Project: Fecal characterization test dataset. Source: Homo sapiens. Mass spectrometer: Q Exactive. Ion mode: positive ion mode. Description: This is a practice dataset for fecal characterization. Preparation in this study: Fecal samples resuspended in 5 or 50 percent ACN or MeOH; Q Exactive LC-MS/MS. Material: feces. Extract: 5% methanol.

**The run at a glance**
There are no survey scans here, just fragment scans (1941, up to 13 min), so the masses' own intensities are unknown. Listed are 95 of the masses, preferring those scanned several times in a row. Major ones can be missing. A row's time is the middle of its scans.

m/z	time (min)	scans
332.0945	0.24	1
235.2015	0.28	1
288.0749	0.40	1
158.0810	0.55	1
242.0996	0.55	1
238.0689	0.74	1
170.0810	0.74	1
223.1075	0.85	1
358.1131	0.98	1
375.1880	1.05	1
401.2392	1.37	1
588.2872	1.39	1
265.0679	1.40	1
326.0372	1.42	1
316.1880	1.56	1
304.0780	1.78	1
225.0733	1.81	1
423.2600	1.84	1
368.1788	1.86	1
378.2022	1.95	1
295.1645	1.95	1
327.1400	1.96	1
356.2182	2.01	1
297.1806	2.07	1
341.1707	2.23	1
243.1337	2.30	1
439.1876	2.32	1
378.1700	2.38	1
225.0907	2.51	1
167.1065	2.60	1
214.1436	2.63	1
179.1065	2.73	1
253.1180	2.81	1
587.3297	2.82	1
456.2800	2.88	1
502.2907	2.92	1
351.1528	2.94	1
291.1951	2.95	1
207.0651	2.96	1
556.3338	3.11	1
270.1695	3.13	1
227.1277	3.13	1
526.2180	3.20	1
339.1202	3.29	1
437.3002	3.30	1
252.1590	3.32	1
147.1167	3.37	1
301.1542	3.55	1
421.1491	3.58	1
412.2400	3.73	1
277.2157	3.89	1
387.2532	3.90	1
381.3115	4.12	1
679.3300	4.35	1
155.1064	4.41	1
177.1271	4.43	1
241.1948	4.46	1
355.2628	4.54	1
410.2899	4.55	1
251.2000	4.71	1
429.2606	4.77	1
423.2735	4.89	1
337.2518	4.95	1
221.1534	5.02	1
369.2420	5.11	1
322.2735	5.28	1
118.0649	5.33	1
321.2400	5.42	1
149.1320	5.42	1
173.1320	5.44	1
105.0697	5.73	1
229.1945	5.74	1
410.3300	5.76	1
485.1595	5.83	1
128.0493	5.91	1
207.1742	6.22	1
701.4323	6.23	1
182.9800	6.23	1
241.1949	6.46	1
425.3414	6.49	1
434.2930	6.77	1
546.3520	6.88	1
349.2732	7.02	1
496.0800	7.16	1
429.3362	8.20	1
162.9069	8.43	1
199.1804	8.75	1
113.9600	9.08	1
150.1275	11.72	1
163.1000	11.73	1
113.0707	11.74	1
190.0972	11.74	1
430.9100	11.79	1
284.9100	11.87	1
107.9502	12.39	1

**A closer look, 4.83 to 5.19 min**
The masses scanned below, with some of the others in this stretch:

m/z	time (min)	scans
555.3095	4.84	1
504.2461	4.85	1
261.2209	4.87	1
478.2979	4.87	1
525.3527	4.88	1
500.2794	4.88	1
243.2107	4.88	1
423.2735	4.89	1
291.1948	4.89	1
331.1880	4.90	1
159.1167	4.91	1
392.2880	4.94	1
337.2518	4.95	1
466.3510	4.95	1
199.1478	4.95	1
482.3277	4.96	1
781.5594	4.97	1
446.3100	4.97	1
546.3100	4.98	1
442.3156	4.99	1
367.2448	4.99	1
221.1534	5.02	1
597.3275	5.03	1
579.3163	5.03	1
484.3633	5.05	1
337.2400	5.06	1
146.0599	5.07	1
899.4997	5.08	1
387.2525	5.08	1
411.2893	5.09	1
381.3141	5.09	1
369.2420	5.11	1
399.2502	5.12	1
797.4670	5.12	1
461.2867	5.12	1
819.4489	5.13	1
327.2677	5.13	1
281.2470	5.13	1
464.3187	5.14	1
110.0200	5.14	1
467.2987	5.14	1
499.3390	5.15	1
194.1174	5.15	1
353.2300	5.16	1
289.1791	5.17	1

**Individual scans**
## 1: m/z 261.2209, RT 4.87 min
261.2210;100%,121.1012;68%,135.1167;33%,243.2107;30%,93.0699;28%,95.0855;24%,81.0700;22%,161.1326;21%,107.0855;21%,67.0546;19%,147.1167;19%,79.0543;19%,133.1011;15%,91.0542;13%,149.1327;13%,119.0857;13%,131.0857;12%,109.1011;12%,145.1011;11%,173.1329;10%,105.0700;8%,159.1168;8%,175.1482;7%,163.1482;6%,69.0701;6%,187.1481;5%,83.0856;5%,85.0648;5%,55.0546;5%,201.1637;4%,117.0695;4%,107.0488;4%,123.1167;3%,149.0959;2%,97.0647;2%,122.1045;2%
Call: Ion formula C18H29O+; adduct and structure open. (p = 1.00).
Peak assignments:
55.0546 C4H7+
67.0546 C5H7+ (C13H22O lost)
69.0701 C5H9+ (C13H20O lost)
79.0543 C6H7+ (C12H22O lost)
81.0700 C6H9+ (C12H20O lost)
83.0856 C6H11+ (C12H18O lost)
85.0648 C5H9O+ (C13H20 lost)
91.0542 C7H7+ (C11H22O lost)
93.0699 C7H9+ (C11H20O lost)
95.0855 C7H11+ (C11H18O lost)
105.0700 C8H9+ (C10H20O lost)
107.0488 C7H7O+ (C11H22 lost)
107.0855 C8H11+ (C10H18O lost)
109.1011 C8H13+ (C10H16O lost)
117.0695 C9H9+ (C9H20O lost)
119.0857 C9H11+ (C9H18O lost)
121.1012 C9H13+ (C9H16O lost)
123.1167 C9H15+ (C9H14O lost)
131.0857 C10H11+ (C8H18O lost)
133.1011 C10H13+ (C8H16O lost)
135.1167 C10H15+ (C8H14O lost)
145.1011 C11H13+ (C7H16O lost)
147.1167 C11H15+ (C7H14O lost)
149.1327 C11H17+ (C7H12O lost)
159.1168 C12H15+ (C6H14O lost)
161.1326 C12H17+ (C6H12O lost)
163.1482 C12H19+ (C6H10O lost)
173.1329 C13H17+ (C5H12O lost)
175.1482 C13H19+ (C5H10O lost)
187.1481 C14H19+ (C4H10O lost)
201.1637 C15H21+ (C3H8O lost)
243.2107 C18H27+ (H2O lost)
261.2210 C18H29O+ precursor

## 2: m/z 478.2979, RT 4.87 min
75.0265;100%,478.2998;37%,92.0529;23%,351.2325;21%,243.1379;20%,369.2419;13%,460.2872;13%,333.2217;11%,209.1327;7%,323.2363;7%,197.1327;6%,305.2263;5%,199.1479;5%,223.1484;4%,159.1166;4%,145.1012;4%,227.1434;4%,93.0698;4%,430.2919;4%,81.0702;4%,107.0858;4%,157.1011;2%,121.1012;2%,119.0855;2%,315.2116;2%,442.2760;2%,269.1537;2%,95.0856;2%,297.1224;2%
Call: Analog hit: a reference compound | CSCCNC1CCC2(C)C(C1)CC(O)C1C2CC(O)C2(C)C(C(C)CCC(=O)O)CCC12 | [M+H]+ | delta -4.0313 | -H4. Formula C27H43NO4S, [M+H]+. The formula is firmer than the structure.
Peak assignments:
75.0265 C3H7S+
81.0702 C6H9+
92.0529 C3H10NS+
93.0698 C7H9+
95.0856 C7H11+
107.0858 C8H11+
119.0855 C9H11+
121.1012 C9H13+
145.1012 C11H13+
157.1011 C12H13+
159.1166 C12H15+
197.1327 C15H17+
199.1479 C15H19+
209.1327 C16H17+
223.1484 C17H19+
227.1434 C16H19O+
315.2116 C24H27+
333.2217 C24H29O+
351.2325 C24H31O2+
442.2760 C27H40NO2S+ (2 H2O lost)
460.2872 C27H42NO3S+ (H2O lost)
478.2998 C27H44NO4S+ precursor

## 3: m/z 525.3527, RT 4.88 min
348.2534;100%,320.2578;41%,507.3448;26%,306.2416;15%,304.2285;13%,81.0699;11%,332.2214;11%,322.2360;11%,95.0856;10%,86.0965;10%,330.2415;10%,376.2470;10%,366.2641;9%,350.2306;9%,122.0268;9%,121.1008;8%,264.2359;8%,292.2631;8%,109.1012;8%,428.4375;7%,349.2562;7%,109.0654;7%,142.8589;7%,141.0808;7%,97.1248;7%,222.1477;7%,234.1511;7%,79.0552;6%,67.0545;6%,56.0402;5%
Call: Level 4: C28H48N2O7 | [M+H]+.
Peak assignments:
67.0545 C5H7+
79.0552 C6H7+
81.0699 C6H9+
86.0965 C5H12N+
95.0856 C7H11+
109.0654 C7H9O+
109.1012 C8H13+
121.1008 C9H13+
292.2631 C19H34NO+
306.2416 C19H32NO2+
320.2578 C20H34NO2+
330.2415 C21H32NO2+ (C7H17NO5 lost)
332.2214 C20H30NO3+ (C8H19NO4 lost)
348.2534 C21H34NO3+ (C7H15NO4 lost)
366.2641 C21H36NO4+ (C7H13NO3 lost)
376.2470 C22H34NO4+ (C6H15NO3 lost)
507.3448 C28H47N2O6+ (H2O lost)

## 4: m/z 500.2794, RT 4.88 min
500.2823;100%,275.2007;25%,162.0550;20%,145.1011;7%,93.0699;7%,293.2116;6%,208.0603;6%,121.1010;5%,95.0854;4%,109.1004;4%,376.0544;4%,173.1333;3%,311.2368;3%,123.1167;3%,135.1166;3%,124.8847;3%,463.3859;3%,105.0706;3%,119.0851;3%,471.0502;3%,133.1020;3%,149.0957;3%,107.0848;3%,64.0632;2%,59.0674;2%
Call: Appears at about the same time as scan 2, and together they fit one molecule, C27H43NO4S, as [M+H]+ there and [M+Na]+ here. The ion is then C27H43NNaO4S+.
Peak assignments:
93.0699 C7H9+
95.0854 C7H11+
105.0706 C8H9+
107.0848 C8H11+
109.1004 C8H13+
119.0851 C9H11+
121.1010 C9H13+
123.1167 C9H15+
133.1020 C10H13+
135.1166 C10H15+
145.1011 C11H13+
149.0957 C10H13O+
162.0550 C9H8NO2+
173.1333 C13H17+
208.0603 C10H10NO4+
275.2007 C18H27O2+
293.2116 C18H29O3+
500.2823 C27H43NNaO4S+ precursor

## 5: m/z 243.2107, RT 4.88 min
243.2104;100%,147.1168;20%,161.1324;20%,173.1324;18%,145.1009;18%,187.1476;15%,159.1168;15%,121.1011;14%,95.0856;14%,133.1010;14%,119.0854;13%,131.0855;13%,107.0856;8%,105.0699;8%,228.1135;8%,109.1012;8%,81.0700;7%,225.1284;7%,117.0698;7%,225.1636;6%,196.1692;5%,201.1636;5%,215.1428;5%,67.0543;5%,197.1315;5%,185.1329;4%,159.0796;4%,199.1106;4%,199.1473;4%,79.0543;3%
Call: Ion formula C18H27+; adduct and structure open. (p = 1.00).
Peak assignments:
67.0543 C5H7+ (C13H20 lost)
79.0543 C6H7+ (C12H20 lost)
81.0700 C6H9+ (C12H18 lost)
95.0856 C7H11+ (C11H16 lost)
105.0699 C8H9+ (C10H18 lost)
107.0856 C8H11+ (C10H16 lost)
109.1012 C8H13+ (C10H14 lost)
117.0698 C9H9+ (C9H18 lost)
119.0854 C9H11+ (C9H16 lost)
121.1011 C9H13+ (C9H14 lost)
131.0855 C10H11+ (C8H16 lost)
133.1010 C10H13+ (C8H14 lost)
145.1009 C11H13+ (C7H14 lost)
147.1168 C11H15+ (C7H12 lost)
159.1168 C12H15+ (C6H12 lost)
161.1324 C12H17+ (C6H10 lost)
173.1324 C13H17+ (C5H10 lost)
185.1329 C14H17+ (C4H10 lost)
187.1476 C14H19+ (C4H8 lost)
199.1473 C15H19+ (C3H8 lost)
201.1636 C15H21+ (C3H6 lost)
243.2104 C18H27+ precursor

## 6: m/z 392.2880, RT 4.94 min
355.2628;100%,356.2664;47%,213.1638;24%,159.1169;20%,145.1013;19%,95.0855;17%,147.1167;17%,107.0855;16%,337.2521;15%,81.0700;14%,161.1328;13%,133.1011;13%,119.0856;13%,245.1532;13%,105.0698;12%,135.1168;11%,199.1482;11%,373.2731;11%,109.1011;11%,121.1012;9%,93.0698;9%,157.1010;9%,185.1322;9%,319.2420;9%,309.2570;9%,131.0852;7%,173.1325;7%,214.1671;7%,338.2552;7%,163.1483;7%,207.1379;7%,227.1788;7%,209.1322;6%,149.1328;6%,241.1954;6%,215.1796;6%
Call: Tentatively cholic acid, CC(CCC(=O)O)C1CCC2C3C(O)CC4CC(O)CCC4(C)C3CC(O)C12C or a related isomer (C24H40O5, [M+H-H2O]+). The selected precursor is its M+1 isotope peak. (p = 0.55)

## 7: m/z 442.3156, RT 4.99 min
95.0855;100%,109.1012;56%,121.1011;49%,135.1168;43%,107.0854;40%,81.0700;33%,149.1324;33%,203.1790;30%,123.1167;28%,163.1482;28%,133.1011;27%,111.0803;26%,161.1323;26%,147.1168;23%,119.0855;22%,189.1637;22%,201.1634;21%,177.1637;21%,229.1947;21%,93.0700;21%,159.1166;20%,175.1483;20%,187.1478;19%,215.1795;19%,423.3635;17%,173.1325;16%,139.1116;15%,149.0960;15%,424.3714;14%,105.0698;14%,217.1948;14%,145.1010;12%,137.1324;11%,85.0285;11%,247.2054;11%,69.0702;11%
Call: Ion formula C24H44NO6+; adduct and structure open. (p = 0.93). Likely class: Fatty Acyls. This scan alone may not settle the call.
Peak assignments:
69.0702 C5H9+
81.0700 C6H9+
85.0285 C4H5O2+
93.0700 C7H9+
95.0855 C7H11+
105.0698 C8H9+
107.0854 C8H11+
109.1012 C8H13+
111.0803 C7H11O+
119.0855 C9H11+
121.1011 C9H13+
123.1167 C9H15+
133.1011 C10H13+
135.1168 C10H15+
137.1324 C10H17+
139.1116 C9H15O+
145.1010 C11H13+
147.1168 C11H15+
149.0960 C10H13O+
149.1324 C11H17+
159.1166 C12H15+
161.1323 C12H17+
163.1482 C12H19+
173.1325 C13H17+
175.1483 C13H19+
177.1637 C13H21+
187.1478 C14H19+
189.1637 C14H21+
201.1634 C15H21+
203.1790 C15H23+
215.1795 C16H23+
217.1948 C16H25+
229.1947 C17H25+
247.2054 C17H27O+ (C7H17NO5 lost)

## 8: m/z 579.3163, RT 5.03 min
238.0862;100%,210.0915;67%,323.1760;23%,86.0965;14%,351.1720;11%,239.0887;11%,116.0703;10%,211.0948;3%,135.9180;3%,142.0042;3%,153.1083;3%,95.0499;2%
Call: Small ions: 116.0703 C5H10NO2+, 86.0965 C5H12N+.

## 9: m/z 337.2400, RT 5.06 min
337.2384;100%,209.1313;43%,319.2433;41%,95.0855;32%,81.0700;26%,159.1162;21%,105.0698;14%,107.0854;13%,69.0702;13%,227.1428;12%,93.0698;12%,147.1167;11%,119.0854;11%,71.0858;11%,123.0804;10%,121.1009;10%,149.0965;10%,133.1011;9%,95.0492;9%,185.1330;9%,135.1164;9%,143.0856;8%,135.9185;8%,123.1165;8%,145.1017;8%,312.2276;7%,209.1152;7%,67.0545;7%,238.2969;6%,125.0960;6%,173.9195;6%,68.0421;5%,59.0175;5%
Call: Small ions: 159.1162 C12H15+, 147.1167 C11H15+, 145.1017 C11H13+, 135.1164 C10H15+, 133.1011 C10H13+, 125.0960 C8H13O+, 123.1165 C9H15+, 123.0804 C8H11O+, 121.1009 C9H13+, 119.0854 C9H11+, 107.0854 C8H11+, 105.0698 C8H9+, 95.0855 C7H11+, 95.0492 C6H7O+, 93.0698 C7H9+, 81.0700 C6H9+, 71.0858 C5H11+, 69.0702 C5H9+, 67.0545 C5H7+.

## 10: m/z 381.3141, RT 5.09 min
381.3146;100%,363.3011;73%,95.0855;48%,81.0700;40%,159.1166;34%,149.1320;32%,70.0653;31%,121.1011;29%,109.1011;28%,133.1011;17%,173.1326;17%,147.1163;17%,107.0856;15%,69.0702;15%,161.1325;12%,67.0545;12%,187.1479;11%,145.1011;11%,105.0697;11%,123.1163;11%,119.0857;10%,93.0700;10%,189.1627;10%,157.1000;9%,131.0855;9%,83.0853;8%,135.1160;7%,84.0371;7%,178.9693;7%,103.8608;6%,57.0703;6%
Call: Small ions: 173.1326 C13H17+, 161.1325 C12H17+, 159.1166 C12H15+, 149.1320 C11H17+, 147.1163 C11H15+, 145.1011 C11H13+, 133.1011 C10H13+, 131.0855 C10H11+, 123.1163 C9H15+, 121.1011 C9H13+, 119.0857 C9H11+, 109.1011 C8H13+, 107.0856 C8H11+, 105.0697 C8H9+, 95.0855 C7H11+, 93.0700 C7H9+, 83.0853 C6H11+, 81.0700 C6H9+, 70.0653 C4H8N+, 69.0702 C5H9+, 67.0545 C5H7+, 57.0703 C4H9+. Often a marker: 70.0653 (proline immonium); isomers are possible.

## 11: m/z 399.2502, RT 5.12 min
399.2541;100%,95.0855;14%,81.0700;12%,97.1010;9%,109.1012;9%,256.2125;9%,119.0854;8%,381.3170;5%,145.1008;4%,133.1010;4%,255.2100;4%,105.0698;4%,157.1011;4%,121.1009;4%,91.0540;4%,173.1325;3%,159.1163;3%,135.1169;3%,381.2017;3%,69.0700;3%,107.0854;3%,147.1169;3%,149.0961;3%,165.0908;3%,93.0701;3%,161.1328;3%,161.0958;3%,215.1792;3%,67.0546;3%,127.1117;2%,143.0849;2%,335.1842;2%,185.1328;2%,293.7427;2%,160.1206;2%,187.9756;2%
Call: Formula candidates: C18H40O7P+ 0.33. Small ions: 173.1325 C13H17+, 161.1328 C12H17+, 159.1163 C12H15+, 157.1011 C12H13+, 149.0961 C10H13O+, 147.1169 C11H15+, 145.1008 C11H13+, 143.0849 C11H11+, 135.1169 C10H15+, 133.1010 C10H13+, 127.1117 C8H15O+, 121.1009 C9H13+, 119.0854 C9H11+, 109.1012 C8H13+, 107.0854 C8H11+, 105.0698 C8H9+, 97.1010 C7H13+, 95.0855 C7H11+, 93.0701 C7H9+, 91.0540 C7H7+, 81.0700 C6H9+, 69.0700 C5H9+, 67.0546 C5H7+. Often a marker: 91.0540 (benzyl or tropylium); isomers are possible.

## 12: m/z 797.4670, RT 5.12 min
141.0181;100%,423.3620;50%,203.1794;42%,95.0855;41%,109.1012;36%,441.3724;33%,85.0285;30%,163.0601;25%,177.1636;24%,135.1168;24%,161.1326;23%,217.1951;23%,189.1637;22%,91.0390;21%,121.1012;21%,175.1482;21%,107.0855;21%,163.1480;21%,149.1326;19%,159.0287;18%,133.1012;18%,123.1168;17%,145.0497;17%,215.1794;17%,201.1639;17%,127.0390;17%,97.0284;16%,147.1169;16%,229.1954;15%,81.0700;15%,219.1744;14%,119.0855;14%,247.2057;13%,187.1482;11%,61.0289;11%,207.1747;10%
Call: Tentatively Soyasaponin III, CC1(C)CC(O)C2(C)CCC3(C)C(=CCC4C5(C)CCC(OC6OC(C(=O)O)C(O)C(O)C6OC6OC(CO)C(O)C(O)C6O)C(C)(CO)C5CCC43C)C2C1 or a related isomer (C42H68O14, [M+H]+). (p = 0.52).
Possible structures for C42H68O14 [M+H]+ (probability):
Soyasaponin III, CC1(C)CC(O)C2(C)CCC3(C)C(=CCC4C5(C)CCC(OC6OC(C(=O)O)C(O)C(O)C6OC6OC(CO)C(O)C(O)C6O)C(C)(CO)C5CCC43C)C2C1 (0.29)
other (0.71)
Peak assignments:
61.0289 C2H5O2+
81.0700 C6H9+
85.0285 C4H5O2+
91.0390 C3H7O3+
95.0855 C7H11+
97.0284 C5H5O2+
107.0855 C8H11+
109.1012 C8H13+
119.0855 C9H11+
121.1012 C9H13+
123.1168 C9H15+
127.0390 C6H7O3+
133.1012 C10H13+
135.1168 C10H15+
141.0181 C6H5O4+
145.0497 C6H9O4+
147.1169 C11H15+
149.1326 C11H17+
159.0287 C6H7O5+
161.1326 C12H17+
163.0601 C6H11O5+
163.1480 C12H19+
175.1482 C13H19+
177.1636 C13H21+
187.1482 C14H19+
189.1637 C14H21+
201.1639 C15H21+
203.1794 C15H23+
207.1747 C14H23O+
215.1794 C16H23+
217.1951 C16H25+
219.1744 C15H23O+
229.1954 C17H25+
247.2057 C17H27O+
423.3620 C30H47O+
441.3724 C30H49O2+

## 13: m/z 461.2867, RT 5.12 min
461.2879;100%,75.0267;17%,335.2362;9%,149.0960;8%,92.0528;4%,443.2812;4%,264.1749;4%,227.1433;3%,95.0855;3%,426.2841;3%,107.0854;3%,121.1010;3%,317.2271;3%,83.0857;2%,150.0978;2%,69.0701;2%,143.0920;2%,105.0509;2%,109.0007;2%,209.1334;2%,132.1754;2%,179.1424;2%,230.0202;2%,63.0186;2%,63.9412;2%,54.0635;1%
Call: Ion formula C25H42NaO6+; adduct and structure open. Another ion of the same compound would help confirm this.

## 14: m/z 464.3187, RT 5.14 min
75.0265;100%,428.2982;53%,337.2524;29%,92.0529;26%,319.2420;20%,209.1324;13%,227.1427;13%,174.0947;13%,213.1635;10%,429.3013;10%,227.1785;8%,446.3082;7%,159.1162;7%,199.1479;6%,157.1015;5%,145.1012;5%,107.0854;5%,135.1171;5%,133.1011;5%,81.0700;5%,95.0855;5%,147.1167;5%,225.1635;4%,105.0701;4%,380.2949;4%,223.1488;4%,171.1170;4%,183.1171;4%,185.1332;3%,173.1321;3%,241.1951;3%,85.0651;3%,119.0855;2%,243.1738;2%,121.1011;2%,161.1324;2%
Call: [M+H-H2O]+ of C27H47NO4S; best candidate, uncertain: CSCCNC(=O)CCC(C)C1CCC2C3C(O)CC4CC(O)CCC4(C)C3CC(O)C12C. (p = 0.58).
Possible structures for C27H47NO4S [M+H-H2O]+ (probability):
CSCCNC(=O)CCC(C)C1CCC2C3C(O)CC4CC(O)CCC4(C)C3CC(O)C12C (0.58)
CSCCNC(=O)CCC(C)C1CCC2C3C(O)C(O)C4CC(O)CCC4(C)C3CCC12C (0.09)
other (0.33)
Peak assignments:
75.0265 C3H7S+
81.0700 C6H9+
92.0529 C3H10NS+
95.0855 C7H11+
105.0701 C8H9+
107.0854 C8H11+
133.1011 C10H13+
135.1171 C10H15+
145.1012 C11H13+
147.1167 C11H15+
157.1015 C12H13+
159.1162 C12H15+
174.0947 C8H16NOS+
199.1479 C15H19+
209.1324 C16H17+
213.1635 C16H21+
225.1635 C17H21+
227.1427 C16H19O+
227.1785 C17H23+
319.2420 C24H31+
337.2524 C24H33O+
428.2982 C27H42NOS+ (2 H2O lost)
446.3082 C27H44NO2S+ (H2O lost)

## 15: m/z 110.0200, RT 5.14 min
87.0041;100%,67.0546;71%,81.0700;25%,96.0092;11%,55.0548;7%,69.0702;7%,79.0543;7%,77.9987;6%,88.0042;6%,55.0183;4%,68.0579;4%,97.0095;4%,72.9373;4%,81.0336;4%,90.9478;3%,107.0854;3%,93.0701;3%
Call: Unassigned.

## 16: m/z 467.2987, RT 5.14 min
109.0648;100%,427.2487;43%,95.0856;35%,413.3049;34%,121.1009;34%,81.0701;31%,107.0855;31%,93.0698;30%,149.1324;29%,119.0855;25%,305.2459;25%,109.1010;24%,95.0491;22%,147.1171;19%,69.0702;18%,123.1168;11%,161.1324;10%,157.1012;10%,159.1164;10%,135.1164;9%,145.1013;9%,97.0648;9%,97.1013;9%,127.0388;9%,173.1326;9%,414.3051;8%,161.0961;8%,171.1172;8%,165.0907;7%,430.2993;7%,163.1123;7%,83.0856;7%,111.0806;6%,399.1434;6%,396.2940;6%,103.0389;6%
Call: Mass differences fit C6H10O5 to 305.2459. Small ions: 173.1326 C13H17+, 171.1172 C13H15+, 163.1123 C11H15O+, 161.1324 C12H17+, 159.1164 C12H15+, 157.1012 C12H13+, 149.1324 C11H17+, 147.1171 C11H15+, 145.1013 C11H13+, 135.1164 C10H15+, 127.0388 C6H7O3+, 123.1168 C9H15+, 121.1009 C9H13+, 119.0855 C9H11+, 111.0806 C7H11O+, 109.1010 C8H13+, 109.0648 C7H9O+, 107.0855 C8H11+, 103.0389 C4H7O3+, 97.1013 C7H13+, 97.0648 C6H9O+, 95.0856 C7H11+, 95.0491 C6H7O+, 93.0698 C7H9+, 83.0856 C6H11+, 81.0701 C6H9+, 69.0702 C5H9+.

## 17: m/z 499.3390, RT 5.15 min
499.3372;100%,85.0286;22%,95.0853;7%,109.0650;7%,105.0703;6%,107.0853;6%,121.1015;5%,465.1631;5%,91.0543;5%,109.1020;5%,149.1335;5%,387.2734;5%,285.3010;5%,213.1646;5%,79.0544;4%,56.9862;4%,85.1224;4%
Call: Small ions: 121.1015 C9H13+, 109.0650 C7H9O+, 107.0853 C8H11+, 105.0703 C8H9+, 95.0853 C7H11+, 91.0543 C7H7+, 85.0286 C4H5O2+, 79.0544 C6H7+. Often a marker: 91.0543 (benzyl or tropylium); isomers are possible.

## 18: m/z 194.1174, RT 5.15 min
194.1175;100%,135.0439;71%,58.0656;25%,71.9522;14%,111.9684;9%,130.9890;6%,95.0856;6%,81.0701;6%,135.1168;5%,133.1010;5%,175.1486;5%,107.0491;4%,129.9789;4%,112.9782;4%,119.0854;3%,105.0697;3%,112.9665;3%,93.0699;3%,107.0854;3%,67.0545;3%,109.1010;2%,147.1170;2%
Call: C11H16NO2+; most likely C11H16NO2 as [M]+. No structure assigned. (p = 0.78).
Possible structures for C11H16NO2 [M]+ (probability):
(4-carboxyphenyl)methyl-trimethylazanium, C[N+](C)(C)Cc1ccc(C(=O)O)cc1 (0.48)
(3-carboxyphenyl)methyl-trimethylazanium, C[N+](C)(C)Cc1cccc(C(=O)O)c1 (0.03)
other (0.49)
Peak assignments:
58.0656 C3H8N+ (C8H8O2 lost)
81.0701 C6H9+ (C5H7NO2 lost)
93.0699 C7H9+ (C4H7NO2 lost)
95.0856 C7H11+ (C4H5NO2 lost)
105.0697 C8H9+ (C3H7NO2 lost)
107.0491 C7H7O+ (C4H9NO lost)
119.0854 C9H11+ (C2H5NO2 lost)
133.1010 C10H13+ (CH3NO2 lost)
135.0439 C8H7O2+ (C3H9N lost)
135.1168 C10H15+ (CHNO2 lost)
194.1175 C11H16NO2+ precursor

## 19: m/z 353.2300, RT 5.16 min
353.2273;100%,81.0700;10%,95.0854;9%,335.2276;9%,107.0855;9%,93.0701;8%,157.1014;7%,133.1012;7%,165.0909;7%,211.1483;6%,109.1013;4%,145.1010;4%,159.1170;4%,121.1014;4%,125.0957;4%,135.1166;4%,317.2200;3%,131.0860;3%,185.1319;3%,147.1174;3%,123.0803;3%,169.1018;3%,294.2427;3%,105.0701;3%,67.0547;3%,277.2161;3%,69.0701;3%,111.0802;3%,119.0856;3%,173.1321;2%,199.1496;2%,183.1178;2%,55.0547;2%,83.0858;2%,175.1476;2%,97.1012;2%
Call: Small ions: 173.1321 C13H17+, 169.1018 C13H13+, 159.1170 C12H15+, 157.1014 C12H13+, 147.1174 C11H15+, 145.1010 C11H13+, 135.1166 C10H15+, 133.1012 C10H13+, 131.0860 C10H11+, 123.0803 C8H11O+, 121.1014 C9H13+, 119.0856 C9H11+, 111.0802 C7H11O+, 109.1013 C8H13+, 107.0855 C8H11+, 105.0701 C8H9+, 97.1012 C7H13+, 95.0854 C7H11+, 93.0701 C7H9+, 83.0858 C6H11+, 81.0700 C6H9+, 69.0701 C5H9+, 67.0547 C5H7+, 55.0547 C4H7+.

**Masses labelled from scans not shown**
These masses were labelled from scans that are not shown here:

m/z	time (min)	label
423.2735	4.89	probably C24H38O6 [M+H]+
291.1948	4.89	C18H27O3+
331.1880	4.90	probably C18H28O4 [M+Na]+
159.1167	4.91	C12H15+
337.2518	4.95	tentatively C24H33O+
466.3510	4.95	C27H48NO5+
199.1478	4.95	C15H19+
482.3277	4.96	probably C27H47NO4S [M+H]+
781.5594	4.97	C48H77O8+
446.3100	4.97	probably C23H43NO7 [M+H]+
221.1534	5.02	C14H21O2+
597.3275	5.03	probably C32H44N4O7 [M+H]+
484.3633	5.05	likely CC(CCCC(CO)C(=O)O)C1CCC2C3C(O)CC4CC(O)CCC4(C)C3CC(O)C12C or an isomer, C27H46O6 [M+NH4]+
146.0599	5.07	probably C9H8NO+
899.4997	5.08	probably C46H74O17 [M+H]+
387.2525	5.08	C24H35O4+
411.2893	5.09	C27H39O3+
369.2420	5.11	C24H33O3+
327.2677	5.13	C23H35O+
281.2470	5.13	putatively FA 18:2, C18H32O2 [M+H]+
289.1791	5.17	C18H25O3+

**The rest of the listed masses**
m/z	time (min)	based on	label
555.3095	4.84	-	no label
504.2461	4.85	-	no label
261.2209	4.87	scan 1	C18H29O+
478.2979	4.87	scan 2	probably C27H43NO4S [M+H]+
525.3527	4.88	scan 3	probably C28H48N2O7 [M+H]+
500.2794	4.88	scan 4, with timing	probably [M+Na]+ of the molecule that gives 478.2979 (C27H43NO4S)
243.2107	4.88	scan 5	C18H27+
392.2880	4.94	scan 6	perhaps an isotope peak of C24H39O4+
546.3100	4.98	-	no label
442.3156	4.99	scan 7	probably C24H44NO6+
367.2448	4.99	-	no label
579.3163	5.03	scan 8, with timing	probably [M+H-H2O]+ of the molecule that gives 597.3275 (C32H44N4O7)
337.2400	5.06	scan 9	no label
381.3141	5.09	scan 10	no label
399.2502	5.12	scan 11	no label
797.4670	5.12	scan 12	tentatively Soyasaponin III or an isomer, C42H68O14 [M+H]+
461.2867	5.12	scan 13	probably C25H42NaO6+
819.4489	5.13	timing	probably [M+Na]+ of the molecule that gives 797.4670 (tentatively Soyasaponin III or an isomer)
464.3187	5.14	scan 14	tentatively CSCCNC(=O)CCC(C)C1CCC2C3C(O)CC4CC(O)CCC4(C)C3CC(O)C12C, C27H47NO4S [M+H-H2O]+
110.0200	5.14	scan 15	no label
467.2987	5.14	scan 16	no label
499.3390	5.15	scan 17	no label
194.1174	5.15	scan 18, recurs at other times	probably C11H16NO2 [M]+ (perhaps background, or a peak's tail)
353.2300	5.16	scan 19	no label

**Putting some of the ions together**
- At 4.87 min, 2 masses probably come from one molecule, C27H43NO4S: 478.2979 [M+H]+ and 500.2794 [M+Na]+.
- At 5.03 min, 2 masses probably come from one molecule, C32H44N4O7: 597.3275 [M+H]+ and 579.3163 [M+H-H2O]+.
- At 5.12 min, 2 masses probably come from one molecule, tentatively Soyasaponin III or an isomer (C42H68O14): 797.4670 [M+H]+ and 819.4489 [M+Na]+.